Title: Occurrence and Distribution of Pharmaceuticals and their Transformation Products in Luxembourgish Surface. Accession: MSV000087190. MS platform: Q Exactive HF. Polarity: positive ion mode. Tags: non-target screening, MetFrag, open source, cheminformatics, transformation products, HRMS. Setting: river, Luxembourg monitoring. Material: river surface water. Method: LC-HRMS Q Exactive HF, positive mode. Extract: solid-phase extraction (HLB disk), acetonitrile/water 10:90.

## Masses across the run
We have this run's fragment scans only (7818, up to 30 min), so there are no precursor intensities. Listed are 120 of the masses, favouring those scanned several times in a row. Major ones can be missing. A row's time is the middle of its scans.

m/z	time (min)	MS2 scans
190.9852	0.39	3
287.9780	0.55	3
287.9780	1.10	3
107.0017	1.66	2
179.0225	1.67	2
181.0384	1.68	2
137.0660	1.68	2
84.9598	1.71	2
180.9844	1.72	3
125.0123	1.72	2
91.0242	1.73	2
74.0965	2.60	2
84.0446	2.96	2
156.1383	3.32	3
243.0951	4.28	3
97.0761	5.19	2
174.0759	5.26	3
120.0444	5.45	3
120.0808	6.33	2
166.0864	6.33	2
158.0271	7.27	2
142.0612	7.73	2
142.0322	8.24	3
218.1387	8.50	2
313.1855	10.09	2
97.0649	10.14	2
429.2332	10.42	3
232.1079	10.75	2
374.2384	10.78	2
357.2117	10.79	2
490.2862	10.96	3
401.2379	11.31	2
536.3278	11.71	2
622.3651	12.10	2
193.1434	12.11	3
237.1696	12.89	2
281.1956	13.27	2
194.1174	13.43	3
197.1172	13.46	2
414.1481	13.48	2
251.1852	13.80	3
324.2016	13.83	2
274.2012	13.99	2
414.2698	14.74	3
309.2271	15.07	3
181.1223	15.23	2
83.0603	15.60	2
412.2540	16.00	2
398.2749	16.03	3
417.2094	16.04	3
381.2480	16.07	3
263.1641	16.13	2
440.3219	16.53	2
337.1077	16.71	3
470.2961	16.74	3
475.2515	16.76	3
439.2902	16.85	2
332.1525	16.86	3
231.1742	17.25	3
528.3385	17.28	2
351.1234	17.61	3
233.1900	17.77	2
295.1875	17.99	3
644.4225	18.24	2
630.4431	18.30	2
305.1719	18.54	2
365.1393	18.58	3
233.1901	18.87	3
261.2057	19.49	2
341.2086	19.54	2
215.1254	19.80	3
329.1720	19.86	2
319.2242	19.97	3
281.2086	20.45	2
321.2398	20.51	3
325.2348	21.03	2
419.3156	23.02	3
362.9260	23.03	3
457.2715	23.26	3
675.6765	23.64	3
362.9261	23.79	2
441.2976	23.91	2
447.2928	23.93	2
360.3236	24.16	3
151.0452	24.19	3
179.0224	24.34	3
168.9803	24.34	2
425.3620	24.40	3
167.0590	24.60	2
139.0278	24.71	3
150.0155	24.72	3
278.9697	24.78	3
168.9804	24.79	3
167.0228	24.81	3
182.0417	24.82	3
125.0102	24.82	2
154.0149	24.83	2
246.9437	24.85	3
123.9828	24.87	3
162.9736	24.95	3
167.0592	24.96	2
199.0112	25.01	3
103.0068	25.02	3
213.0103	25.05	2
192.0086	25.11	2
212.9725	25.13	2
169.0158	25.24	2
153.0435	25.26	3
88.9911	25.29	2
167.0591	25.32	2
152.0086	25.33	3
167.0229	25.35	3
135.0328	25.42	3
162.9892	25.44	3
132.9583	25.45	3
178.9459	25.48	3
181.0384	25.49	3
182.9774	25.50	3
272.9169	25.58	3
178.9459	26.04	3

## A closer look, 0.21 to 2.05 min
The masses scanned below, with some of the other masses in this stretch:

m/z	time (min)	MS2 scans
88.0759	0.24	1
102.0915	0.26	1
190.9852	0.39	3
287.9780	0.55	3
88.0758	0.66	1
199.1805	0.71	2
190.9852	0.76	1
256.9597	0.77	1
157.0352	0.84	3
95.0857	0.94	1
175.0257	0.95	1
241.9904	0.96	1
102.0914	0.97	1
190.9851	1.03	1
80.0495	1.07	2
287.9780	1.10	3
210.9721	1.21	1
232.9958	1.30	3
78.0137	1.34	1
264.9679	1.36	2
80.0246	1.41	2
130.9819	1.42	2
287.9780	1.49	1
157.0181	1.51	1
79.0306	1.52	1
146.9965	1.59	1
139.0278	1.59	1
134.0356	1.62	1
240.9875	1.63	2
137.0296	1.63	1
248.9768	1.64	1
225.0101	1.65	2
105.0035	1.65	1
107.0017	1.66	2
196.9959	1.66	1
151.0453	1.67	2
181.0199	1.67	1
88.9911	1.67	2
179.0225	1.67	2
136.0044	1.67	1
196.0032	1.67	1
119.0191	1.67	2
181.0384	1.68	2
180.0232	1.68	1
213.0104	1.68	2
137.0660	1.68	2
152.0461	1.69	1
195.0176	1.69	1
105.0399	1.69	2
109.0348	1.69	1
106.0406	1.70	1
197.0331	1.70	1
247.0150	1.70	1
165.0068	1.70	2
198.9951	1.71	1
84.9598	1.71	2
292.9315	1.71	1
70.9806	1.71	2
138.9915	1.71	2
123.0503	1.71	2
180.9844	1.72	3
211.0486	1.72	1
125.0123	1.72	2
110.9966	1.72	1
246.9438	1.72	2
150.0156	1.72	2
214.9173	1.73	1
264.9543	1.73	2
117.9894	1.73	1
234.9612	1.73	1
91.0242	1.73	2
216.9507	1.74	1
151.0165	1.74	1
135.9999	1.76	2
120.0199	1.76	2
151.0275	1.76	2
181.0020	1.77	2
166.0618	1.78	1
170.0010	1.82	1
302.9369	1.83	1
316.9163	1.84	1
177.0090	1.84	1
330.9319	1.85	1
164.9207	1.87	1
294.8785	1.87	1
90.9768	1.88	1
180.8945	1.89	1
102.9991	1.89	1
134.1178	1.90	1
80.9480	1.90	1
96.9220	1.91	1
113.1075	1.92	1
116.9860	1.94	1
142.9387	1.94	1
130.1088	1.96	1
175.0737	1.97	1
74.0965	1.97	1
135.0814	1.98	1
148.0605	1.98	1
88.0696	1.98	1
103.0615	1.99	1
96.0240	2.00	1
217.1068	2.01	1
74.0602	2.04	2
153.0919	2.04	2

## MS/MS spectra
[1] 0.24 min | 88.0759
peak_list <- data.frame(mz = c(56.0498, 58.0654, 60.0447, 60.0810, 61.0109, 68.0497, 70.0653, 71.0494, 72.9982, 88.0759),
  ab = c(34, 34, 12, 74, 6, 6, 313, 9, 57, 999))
C4H10NO+; most likely C4H9NO as [M+H]+. No structure assigned.
Peaks:
  88.0759 = C4H10NO+ (precursor)
  70.0653 = C4H8N+ (H2O lost)
  60.0810 = C3H10N+ (CO lost)
  58.0654 = C3H8N+ (CH2O lost)
  56.0498 = C3H6N+ (CH4O lost)
Candidates for C4H9NO [M+H]+, with the chance of each:
  3-iminobutan-2-ol, CC(=N)C(C)O 6%
  4-iminobutan-2-ol, CC(O)CC=N 6%
  4-iminobutan-1-ol, N=CCCCO 5%
  other 83%

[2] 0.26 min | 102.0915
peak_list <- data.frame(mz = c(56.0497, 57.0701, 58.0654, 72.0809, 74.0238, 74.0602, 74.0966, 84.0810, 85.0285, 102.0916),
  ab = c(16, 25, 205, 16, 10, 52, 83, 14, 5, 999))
Ion formula C5H12NO+; adduct and structure open.
Peaks:
  102.0916 = C5H12NO+ (precursor)
  84.0810 = C5H10N+ (H2O lost)
  74.0966 = C4H12N+ (CO lost)
  74.0602 = C3H8NO+ (C2H4 lost)
  72.0809 = C4H10N+ (CH2O lost)
  58.0654 = C3H8N+ (C2H4O lost)
  57.0701 = C4H9+ (CH3NO lost)
  56.0497 = C3H6N+ (C2H6O lost)

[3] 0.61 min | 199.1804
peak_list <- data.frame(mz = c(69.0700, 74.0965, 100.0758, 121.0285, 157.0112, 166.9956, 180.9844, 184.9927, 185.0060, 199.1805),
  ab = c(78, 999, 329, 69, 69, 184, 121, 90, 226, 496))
C11H23N2O+; most likely C11H22N2O as [M+H]+. No structure assigned. Likely class: Organic carbonic acids and derivatives.
Peaks:
  199.1805 = C11H23N2O+ (precursor)
  100.0758 = C5H10NO+ (C6H13N lost)
  74.0965 = C4H12N+
  69.0700 = C5H9+

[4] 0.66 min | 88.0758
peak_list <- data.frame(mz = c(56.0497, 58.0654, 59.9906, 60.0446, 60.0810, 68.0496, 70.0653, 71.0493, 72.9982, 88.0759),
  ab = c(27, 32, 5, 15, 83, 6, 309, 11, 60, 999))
C4H10NO+; most likely C4H9NO as [M+H]+. No structure assigned.
Peaks:
  88.0759 = C4H10NO+ (precursor)
  70.0653 = C4H8N+ (H2O lost)
  60.0810 = C3H10N+ (CO lost)
  60.0446 = C2H6NO+ (C2H4 lost)
  58.0654 = C3H8N+ (CH2O lost)
  56.0497 = C3H6N+ (CH4O lost)
Candidates for C4H9NO [M+H]+, with the chance of each:
  2-(1-Aziridinyl)ethanol, OCCN1CC1 16%
  butanal oxime, CCCC=NO 3%
  N-propylformamide, CCCNC=O 3%
  other 78%

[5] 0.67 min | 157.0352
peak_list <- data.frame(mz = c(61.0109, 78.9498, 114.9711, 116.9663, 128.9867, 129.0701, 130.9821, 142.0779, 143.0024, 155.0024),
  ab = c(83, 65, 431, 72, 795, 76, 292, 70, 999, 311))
Best ion formula, uncertain: C4H13O2S2+. Another ion of the same compound would help confirm this.

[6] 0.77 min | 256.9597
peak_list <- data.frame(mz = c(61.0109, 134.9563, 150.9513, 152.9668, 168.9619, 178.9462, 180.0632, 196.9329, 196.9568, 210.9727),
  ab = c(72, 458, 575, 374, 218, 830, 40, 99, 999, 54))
Reads as inorganic or metal-containing ion.

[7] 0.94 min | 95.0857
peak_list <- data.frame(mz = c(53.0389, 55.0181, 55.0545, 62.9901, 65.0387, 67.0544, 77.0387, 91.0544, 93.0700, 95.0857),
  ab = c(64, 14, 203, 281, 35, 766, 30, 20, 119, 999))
Ion formula C7H11+; adduct and structure open.
Peaks:
  95.0857 = C7H11+ (precursor)
  67.0544 = C5H7+ (C2H4 lost)
  65.0387 = C5H5+ (C2H6 lost)
  55.0545 = C4H7+ (C3H4 lost)
  53.0389 = C4H5+ (C3H6 lost)
Candidates for C7H12O [M+H-H2O]+, with the chance of each:
  2E,4Z-Heptadien-1-ol, CCC=CC=CCO 11%
  other 89%

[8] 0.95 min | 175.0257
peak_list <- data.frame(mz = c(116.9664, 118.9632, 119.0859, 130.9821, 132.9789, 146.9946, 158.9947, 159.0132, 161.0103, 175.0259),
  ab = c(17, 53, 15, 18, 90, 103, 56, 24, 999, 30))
Reads as calcium adduct ion (CaC3H12O4Na+).

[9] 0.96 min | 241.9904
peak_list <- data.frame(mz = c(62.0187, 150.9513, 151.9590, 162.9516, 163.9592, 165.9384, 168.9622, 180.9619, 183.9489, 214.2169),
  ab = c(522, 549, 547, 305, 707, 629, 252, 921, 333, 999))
Reads as inorganic or metal-containing ion.

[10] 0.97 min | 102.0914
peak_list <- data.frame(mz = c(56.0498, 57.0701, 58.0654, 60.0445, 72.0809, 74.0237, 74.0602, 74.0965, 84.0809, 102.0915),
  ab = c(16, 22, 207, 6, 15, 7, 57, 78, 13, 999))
Ion formula C5H12NO+; adduct and structure open.
Peaks:
  102.0915 = C5H12NO+ (precursor)
  84.0809 = C5H10N+ (H2O lost)
  74.0965 = C4H12N+ (CO lost)
  74.0602 = C3H8NO+ (C2H4 lost)
  72.0809 = C4H10N+ (CH2O lost)
  58.0654 = C3H8N+ (C2H4O lost)
  57.0701 = C4H9+ (CH3NO lost)
  56.0498 = C3H6N+ (C2H6O lost)

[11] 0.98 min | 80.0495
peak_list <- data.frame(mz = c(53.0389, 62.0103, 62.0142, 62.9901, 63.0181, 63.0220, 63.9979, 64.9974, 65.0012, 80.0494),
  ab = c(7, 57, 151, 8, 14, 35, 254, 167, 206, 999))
Best ion formula, uncertain: C5H6N+.

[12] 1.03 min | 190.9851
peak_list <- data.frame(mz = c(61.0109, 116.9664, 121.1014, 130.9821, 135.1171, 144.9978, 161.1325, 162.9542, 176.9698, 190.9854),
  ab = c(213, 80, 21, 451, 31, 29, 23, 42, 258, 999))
Reads as inorganic or metal-containing ion.

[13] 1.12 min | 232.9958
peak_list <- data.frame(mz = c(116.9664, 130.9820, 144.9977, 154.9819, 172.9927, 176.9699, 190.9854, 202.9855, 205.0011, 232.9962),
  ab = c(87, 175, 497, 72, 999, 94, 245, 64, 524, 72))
Losses from the precursor: CO to 205.0011, C2H2O to 190.9854.

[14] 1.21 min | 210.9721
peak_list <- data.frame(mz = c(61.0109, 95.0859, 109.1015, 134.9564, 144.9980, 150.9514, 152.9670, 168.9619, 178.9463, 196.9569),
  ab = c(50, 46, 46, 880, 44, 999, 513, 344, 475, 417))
Reads as inorganic or metal-containing ion.

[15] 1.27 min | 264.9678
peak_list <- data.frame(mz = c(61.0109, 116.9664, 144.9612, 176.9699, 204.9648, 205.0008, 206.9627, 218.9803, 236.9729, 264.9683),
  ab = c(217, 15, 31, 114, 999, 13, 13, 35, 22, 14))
Reads as inorganic or metal-containing ion.

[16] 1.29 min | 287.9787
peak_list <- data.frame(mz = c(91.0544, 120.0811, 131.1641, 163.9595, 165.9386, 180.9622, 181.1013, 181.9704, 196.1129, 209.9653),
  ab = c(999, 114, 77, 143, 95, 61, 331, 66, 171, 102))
Unknown.

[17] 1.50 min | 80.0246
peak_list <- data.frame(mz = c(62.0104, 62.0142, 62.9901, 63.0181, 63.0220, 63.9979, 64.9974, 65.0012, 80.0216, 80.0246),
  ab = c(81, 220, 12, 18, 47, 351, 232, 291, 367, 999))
Ion formula C2H7OS+; adduct and structure open. What was isolated is the M+1 isotope of that ion.

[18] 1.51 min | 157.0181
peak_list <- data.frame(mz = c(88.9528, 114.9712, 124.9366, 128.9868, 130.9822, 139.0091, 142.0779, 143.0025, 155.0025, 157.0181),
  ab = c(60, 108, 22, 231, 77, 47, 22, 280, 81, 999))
Losses from the precursor: C2H4 to 128.9868, C3H6 to 114.9712.

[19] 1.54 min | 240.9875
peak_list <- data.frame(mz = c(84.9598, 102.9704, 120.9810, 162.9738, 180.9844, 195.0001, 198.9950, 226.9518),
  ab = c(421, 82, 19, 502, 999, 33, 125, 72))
Reads as inorganic or metal-containing ion.

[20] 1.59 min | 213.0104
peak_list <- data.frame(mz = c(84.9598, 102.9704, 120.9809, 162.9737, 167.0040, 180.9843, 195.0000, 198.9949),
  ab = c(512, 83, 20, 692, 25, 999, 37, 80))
Reads as inorganic or metal-containing ion.

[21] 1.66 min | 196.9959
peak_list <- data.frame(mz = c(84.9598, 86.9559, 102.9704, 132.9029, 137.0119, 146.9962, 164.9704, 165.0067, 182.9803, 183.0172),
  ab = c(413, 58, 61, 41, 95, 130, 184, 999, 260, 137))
Reads as calcium adduct ion (CaC2H6N4O3Na+).

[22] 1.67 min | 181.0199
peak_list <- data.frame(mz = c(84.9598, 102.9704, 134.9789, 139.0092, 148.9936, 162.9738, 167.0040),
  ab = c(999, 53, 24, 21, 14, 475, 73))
Reads as inorganic or metal-containing ion.

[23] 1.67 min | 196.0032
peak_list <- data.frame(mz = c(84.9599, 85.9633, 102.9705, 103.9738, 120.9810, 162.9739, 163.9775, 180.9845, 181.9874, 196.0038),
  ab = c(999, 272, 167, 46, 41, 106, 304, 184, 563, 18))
Reads as inorganic or metal-containing ion.

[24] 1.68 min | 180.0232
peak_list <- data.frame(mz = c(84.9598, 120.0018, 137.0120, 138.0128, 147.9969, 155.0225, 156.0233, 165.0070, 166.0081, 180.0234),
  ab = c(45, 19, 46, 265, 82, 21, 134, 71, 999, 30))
Reads as iron adduct ion (FeC8H12O+).

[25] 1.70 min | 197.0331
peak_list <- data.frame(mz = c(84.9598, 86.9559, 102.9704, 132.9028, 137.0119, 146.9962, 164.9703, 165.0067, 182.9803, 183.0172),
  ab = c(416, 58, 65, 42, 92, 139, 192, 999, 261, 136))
Reads as calcium adduct ion (CaC4H13O6+).

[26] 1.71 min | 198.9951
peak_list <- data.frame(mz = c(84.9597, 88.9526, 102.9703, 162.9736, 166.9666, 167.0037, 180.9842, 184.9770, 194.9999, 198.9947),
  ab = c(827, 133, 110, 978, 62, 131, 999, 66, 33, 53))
Reads as inorganic or metal-containing ion.

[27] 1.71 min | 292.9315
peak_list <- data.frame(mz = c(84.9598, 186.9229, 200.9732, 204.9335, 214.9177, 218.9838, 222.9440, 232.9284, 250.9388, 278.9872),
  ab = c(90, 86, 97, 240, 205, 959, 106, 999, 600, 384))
Reads as inorganic or metal-containing ion.

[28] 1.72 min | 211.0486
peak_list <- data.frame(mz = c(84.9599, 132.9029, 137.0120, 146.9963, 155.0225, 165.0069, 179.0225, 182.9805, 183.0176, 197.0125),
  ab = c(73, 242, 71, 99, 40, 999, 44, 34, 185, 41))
Reads as metal adduct ion.

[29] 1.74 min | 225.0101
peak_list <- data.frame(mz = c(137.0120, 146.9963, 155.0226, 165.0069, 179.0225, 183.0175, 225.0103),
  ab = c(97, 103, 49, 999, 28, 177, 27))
Best ion formula, uncertain: C7H10KN2O2S+.
Peaks:
  225.0103 = C7H10KN2O2S+ (precursor)
  165.0069 = C5H6KN2O2+ (C2H4S lost)
  155.0226 = C4H8KN2O2+ (C3H2S lost)
  146.9963 = C5H4KN2O+ (C2H6OS lost)
  137.0120 = C4H6KN2O+ (C3H4OS lost)

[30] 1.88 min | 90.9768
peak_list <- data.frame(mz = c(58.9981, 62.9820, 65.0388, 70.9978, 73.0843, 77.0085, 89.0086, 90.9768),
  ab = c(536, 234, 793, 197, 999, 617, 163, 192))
Losses from the precursor: CO to 62.9820.

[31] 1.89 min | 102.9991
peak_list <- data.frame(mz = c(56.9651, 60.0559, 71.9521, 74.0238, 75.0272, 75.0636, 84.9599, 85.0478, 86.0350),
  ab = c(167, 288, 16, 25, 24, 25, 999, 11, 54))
Reads as inorganic or metal-containing ion.

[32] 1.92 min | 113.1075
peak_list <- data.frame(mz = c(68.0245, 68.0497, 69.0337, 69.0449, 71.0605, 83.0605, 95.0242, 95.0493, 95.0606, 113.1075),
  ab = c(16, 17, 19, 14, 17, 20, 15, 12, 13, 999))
Ion formula C6H13N2+; adduct and structure open.

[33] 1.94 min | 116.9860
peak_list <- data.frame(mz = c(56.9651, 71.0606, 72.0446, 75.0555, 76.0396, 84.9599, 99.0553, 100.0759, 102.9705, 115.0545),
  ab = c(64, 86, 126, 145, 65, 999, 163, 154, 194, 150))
Reads as calcium adduct ion (CaC2H5O3+).

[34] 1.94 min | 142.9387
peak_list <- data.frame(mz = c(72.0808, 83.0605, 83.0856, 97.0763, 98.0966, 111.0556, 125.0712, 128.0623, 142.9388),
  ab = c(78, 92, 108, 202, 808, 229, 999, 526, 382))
No annotation.

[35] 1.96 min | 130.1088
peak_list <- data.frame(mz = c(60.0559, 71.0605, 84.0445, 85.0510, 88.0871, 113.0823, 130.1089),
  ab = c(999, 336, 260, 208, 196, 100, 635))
C4H12N5+; most likely C4H11N5 as [M+H]+. No structure assigned. Likely class: Organonitrogen compounds.
Peaks:
  130.1089 = C4H12N5+ (precursor)
  113.0823 = C4H9N4+ (NH3 lost)
  88.0871 = C3H10N3+ (CH2N2 lost)
  71.0605 = C3H7N2+ (CH5N3 lost)

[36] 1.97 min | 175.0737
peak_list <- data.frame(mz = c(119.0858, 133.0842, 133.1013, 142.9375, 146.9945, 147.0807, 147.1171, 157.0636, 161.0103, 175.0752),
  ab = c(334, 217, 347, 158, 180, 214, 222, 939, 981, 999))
Losses from the precursor: H2O to 157.0636. Small ions: 119.0858 C9H11+.

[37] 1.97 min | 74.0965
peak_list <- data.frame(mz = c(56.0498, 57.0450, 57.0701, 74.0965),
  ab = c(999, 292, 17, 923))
Best ion formula, uncertain: C4H12N+.

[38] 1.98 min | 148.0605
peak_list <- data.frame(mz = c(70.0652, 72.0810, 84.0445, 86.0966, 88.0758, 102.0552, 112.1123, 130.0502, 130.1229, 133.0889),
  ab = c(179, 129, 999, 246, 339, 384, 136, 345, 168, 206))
C5H10NO4+; most likely C5H9NO4 as [M+H]+. No structure assigned.
Peaks:
  130.0502 = C5H8NO3+ (H2O lost)
  102.0552 = C4H8NO2+ (CH2O2 lost)
  84.0445 = C4H6NO+ (CH2O2 + H2O lost)
  70.0652 = C4H8N+ (CH2O4 lost)
Candidates for C5H9NO4 [M+H]+, with the chance of each:
  glutamic acid, NC(CCC(=O)O)C(=O)O 39%
  threo-beta-Methylaspartic acid, CC(C(=O)O)C(N)C(=O)O 11%
  4-Hydroxyglutamate semialdehyde, NC(CC(O)C=O)C(=O)O 10%
  other 40%

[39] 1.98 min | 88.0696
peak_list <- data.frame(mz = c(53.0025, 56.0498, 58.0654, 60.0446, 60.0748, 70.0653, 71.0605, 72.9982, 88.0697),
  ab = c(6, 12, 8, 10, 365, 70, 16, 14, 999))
Losses from the precursor: CO to 60.0748.

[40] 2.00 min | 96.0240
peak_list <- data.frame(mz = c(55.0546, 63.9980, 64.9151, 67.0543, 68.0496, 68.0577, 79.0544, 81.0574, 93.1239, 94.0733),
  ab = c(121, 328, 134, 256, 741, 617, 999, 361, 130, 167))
Losses from the precursor: CH4O to 63.9980.

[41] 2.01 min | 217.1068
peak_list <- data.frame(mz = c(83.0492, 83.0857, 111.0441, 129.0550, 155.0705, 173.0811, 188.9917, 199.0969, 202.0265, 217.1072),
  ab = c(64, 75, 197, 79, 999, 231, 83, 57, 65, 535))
Ion formula C10H17O5+; adduct and structure open.
Peaks:
  217.1072 = C10H17O5+ (precursor)
  199.0969 = C10H15O4+ (H2O lost)
  173.0811 = C8H13O4+ (C2H4O lost)
  155.0705 = C8H11O3+ (C2H6O2 lost)
  129.0550 = C6H9O3+ (C4H8O2 lost)
  111.0441 = C6H7O2+
  83.0857 = C6H11+
  83.0492 = C5H7O+

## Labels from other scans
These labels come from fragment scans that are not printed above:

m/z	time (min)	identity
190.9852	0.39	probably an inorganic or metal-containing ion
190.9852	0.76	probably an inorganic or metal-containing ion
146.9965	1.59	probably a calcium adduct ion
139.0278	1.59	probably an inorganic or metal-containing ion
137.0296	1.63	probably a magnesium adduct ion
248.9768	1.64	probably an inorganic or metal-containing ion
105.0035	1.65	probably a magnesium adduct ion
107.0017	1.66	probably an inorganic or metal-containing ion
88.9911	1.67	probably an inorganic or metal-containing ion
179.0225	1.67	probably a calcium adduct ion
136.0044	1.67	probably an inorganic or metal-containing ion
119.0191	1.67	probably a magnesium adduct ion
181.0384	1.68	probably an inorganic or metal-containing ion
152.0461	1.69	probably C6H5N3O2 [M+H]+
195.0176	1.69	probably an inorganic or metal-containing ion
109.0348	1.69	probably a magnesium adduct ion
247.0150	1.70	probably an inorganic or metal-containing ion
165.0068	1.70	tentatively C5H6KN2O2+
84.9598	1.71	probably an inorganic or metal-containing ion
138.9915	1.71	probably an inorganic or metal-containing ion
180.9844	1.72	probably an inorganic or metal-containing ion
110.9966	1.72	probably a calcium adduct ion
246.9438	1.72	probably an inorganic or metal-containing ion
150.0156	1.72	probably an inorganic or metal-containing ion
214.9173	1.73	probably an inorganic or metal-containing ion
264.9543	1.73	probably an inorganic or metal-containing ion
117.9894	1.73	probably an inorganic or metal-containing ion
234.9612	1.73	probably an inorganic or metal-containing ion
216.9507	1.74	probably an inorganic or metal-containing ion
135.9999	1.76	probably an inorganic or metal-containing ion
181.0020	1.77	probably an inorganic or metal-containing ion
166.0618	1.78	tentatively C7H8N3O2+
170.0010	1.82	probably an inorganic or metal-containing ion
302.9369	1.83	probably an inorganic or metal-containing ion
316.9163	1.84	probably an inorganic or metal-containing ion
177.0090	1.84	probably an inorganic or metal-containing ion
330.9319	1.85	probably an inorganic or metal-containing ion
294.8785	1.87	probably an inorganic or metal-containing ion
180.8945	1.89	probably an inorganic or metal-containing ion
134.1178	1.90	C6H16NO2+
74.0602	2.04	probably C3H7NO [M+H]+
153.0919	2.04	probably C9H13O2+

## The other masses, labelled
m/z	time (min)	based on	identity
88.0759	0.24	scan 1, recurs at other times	probably C4H9NO [M+H]+ (perhaps background, or a peak's tail)
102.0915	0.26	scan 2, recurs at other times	C5H12NO+ (perhaps background, or a peak's tail)
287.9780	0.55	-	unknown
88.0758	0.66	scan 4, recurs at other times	probably C4H9NO [M+H]+ (perhaps background, or a peak's tail)
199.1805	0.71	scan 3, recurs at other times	probably C11H22N2O [M+H]+ (perhaps background, or a peak's tail)
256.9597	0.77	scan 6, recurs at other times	probably an inorganic or metal-containing ion (perhaps background, or a peak's tail)
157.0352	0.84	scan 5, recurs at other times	tentatively C4H13O2S2+ (perhaps background, or a peak's tail)
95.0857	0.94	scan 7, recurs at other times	C7H11+ (perhaps background, or a peak's tail)
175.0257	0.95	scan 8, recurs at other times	probably a calcium adduct ion (perhaps background, or a peak's tail)
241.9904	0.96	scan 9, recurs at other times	probably an inorganic or metal-containing ion (perhaps background, or a peak's tail)
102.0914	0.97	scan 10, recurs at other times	C5H12NO+ (perhaps background, or a peak's tail)
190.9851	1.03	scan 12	probably an inorganic or metal-containing ion
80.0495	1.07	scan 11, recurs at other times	tentatively C5H6N+ (perhaps background, or a peak's tail)
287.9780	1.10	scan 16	unknown
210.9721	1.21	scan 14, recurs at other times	probably an inorganic or metal-containing ion (perhaps background, or a peak's tail)
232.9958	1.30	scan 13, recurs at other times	unknown (perhaps background, or a peak's tail)
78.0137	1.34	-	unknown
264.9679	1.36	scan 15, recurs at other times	probably an inorganic or metal-containing ion (perhaps background, or a peak's tail)
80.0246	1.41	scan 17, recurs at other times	perhaps an isotope peak of C2H7OS+ (perhaps background, or a peak's tail)
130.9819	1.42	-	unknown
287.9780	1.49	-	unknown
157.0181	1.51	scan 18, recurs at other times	unknown (perhaps background, or a peak's tail)
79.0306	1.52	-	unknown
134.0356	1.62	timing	probably [M+H-H2O]+ of the molecule that gives 152.0461 (C6H5N3O2)
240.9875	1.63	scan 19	probably an inorganic or metal-containing ion
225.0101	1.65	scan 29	tentatively C7H10KN2O2S+
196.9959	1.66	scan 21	probably a calcium adduct ion
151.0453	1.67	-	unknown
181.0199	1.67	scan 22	probably an inorganic or metal-containing ion
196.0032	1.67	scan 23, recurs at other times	probably an inorganic or metal-containing ion (perhaps background, or a peak's tail)
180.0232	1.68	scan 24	probably an iron adduct ion
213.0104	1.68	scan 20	probably an inorganic or metal-containing ion
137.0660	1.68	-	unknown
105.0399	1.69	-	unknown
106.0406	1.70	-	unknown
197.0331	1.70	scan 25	probably a calcium adduct ion
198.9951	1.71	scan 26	probably an inorganic or metal-containing ion
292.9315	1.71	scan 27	probably an inorganic or metal-containing ion
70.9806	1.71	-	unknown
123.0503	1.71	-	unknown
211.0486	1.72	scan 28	probably a metal adduct ion
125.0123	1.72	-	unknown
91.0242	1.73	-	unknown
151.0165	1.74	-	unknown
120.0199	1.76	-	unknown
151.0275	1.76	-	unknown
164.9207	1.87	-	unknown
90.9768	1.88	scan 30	unknown
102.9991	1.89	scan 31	probably an inorganic or metal-containing ion
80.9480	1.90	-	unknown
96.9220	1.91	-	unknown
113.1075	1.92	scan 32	probably C6H13N2+
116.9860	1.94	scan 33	probably a calcium adduct ion
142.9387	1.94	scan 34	unknown
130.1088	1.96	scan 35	probably C4H11N5 [M+H]+
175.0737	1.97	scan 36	unknown
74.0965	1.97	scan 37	tentatively C4H12N+
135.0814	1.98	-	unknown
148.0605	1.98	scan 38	probably C5H9NO4 [M+H]+
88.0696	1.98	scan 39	unknown
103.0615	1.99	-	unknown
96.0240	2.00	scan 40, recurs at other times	unknown (perhaps background, or a peak's tail)
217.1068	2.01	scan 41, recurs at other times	C10H17O5+ (perhaps background, or a peak's tail)

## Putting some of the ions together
- At 1.69 min, 2 masses probably come from one molecule, C6H5N3O2: 152.0461 [M+H]+ and 134.0356 [M+H-H2O]+.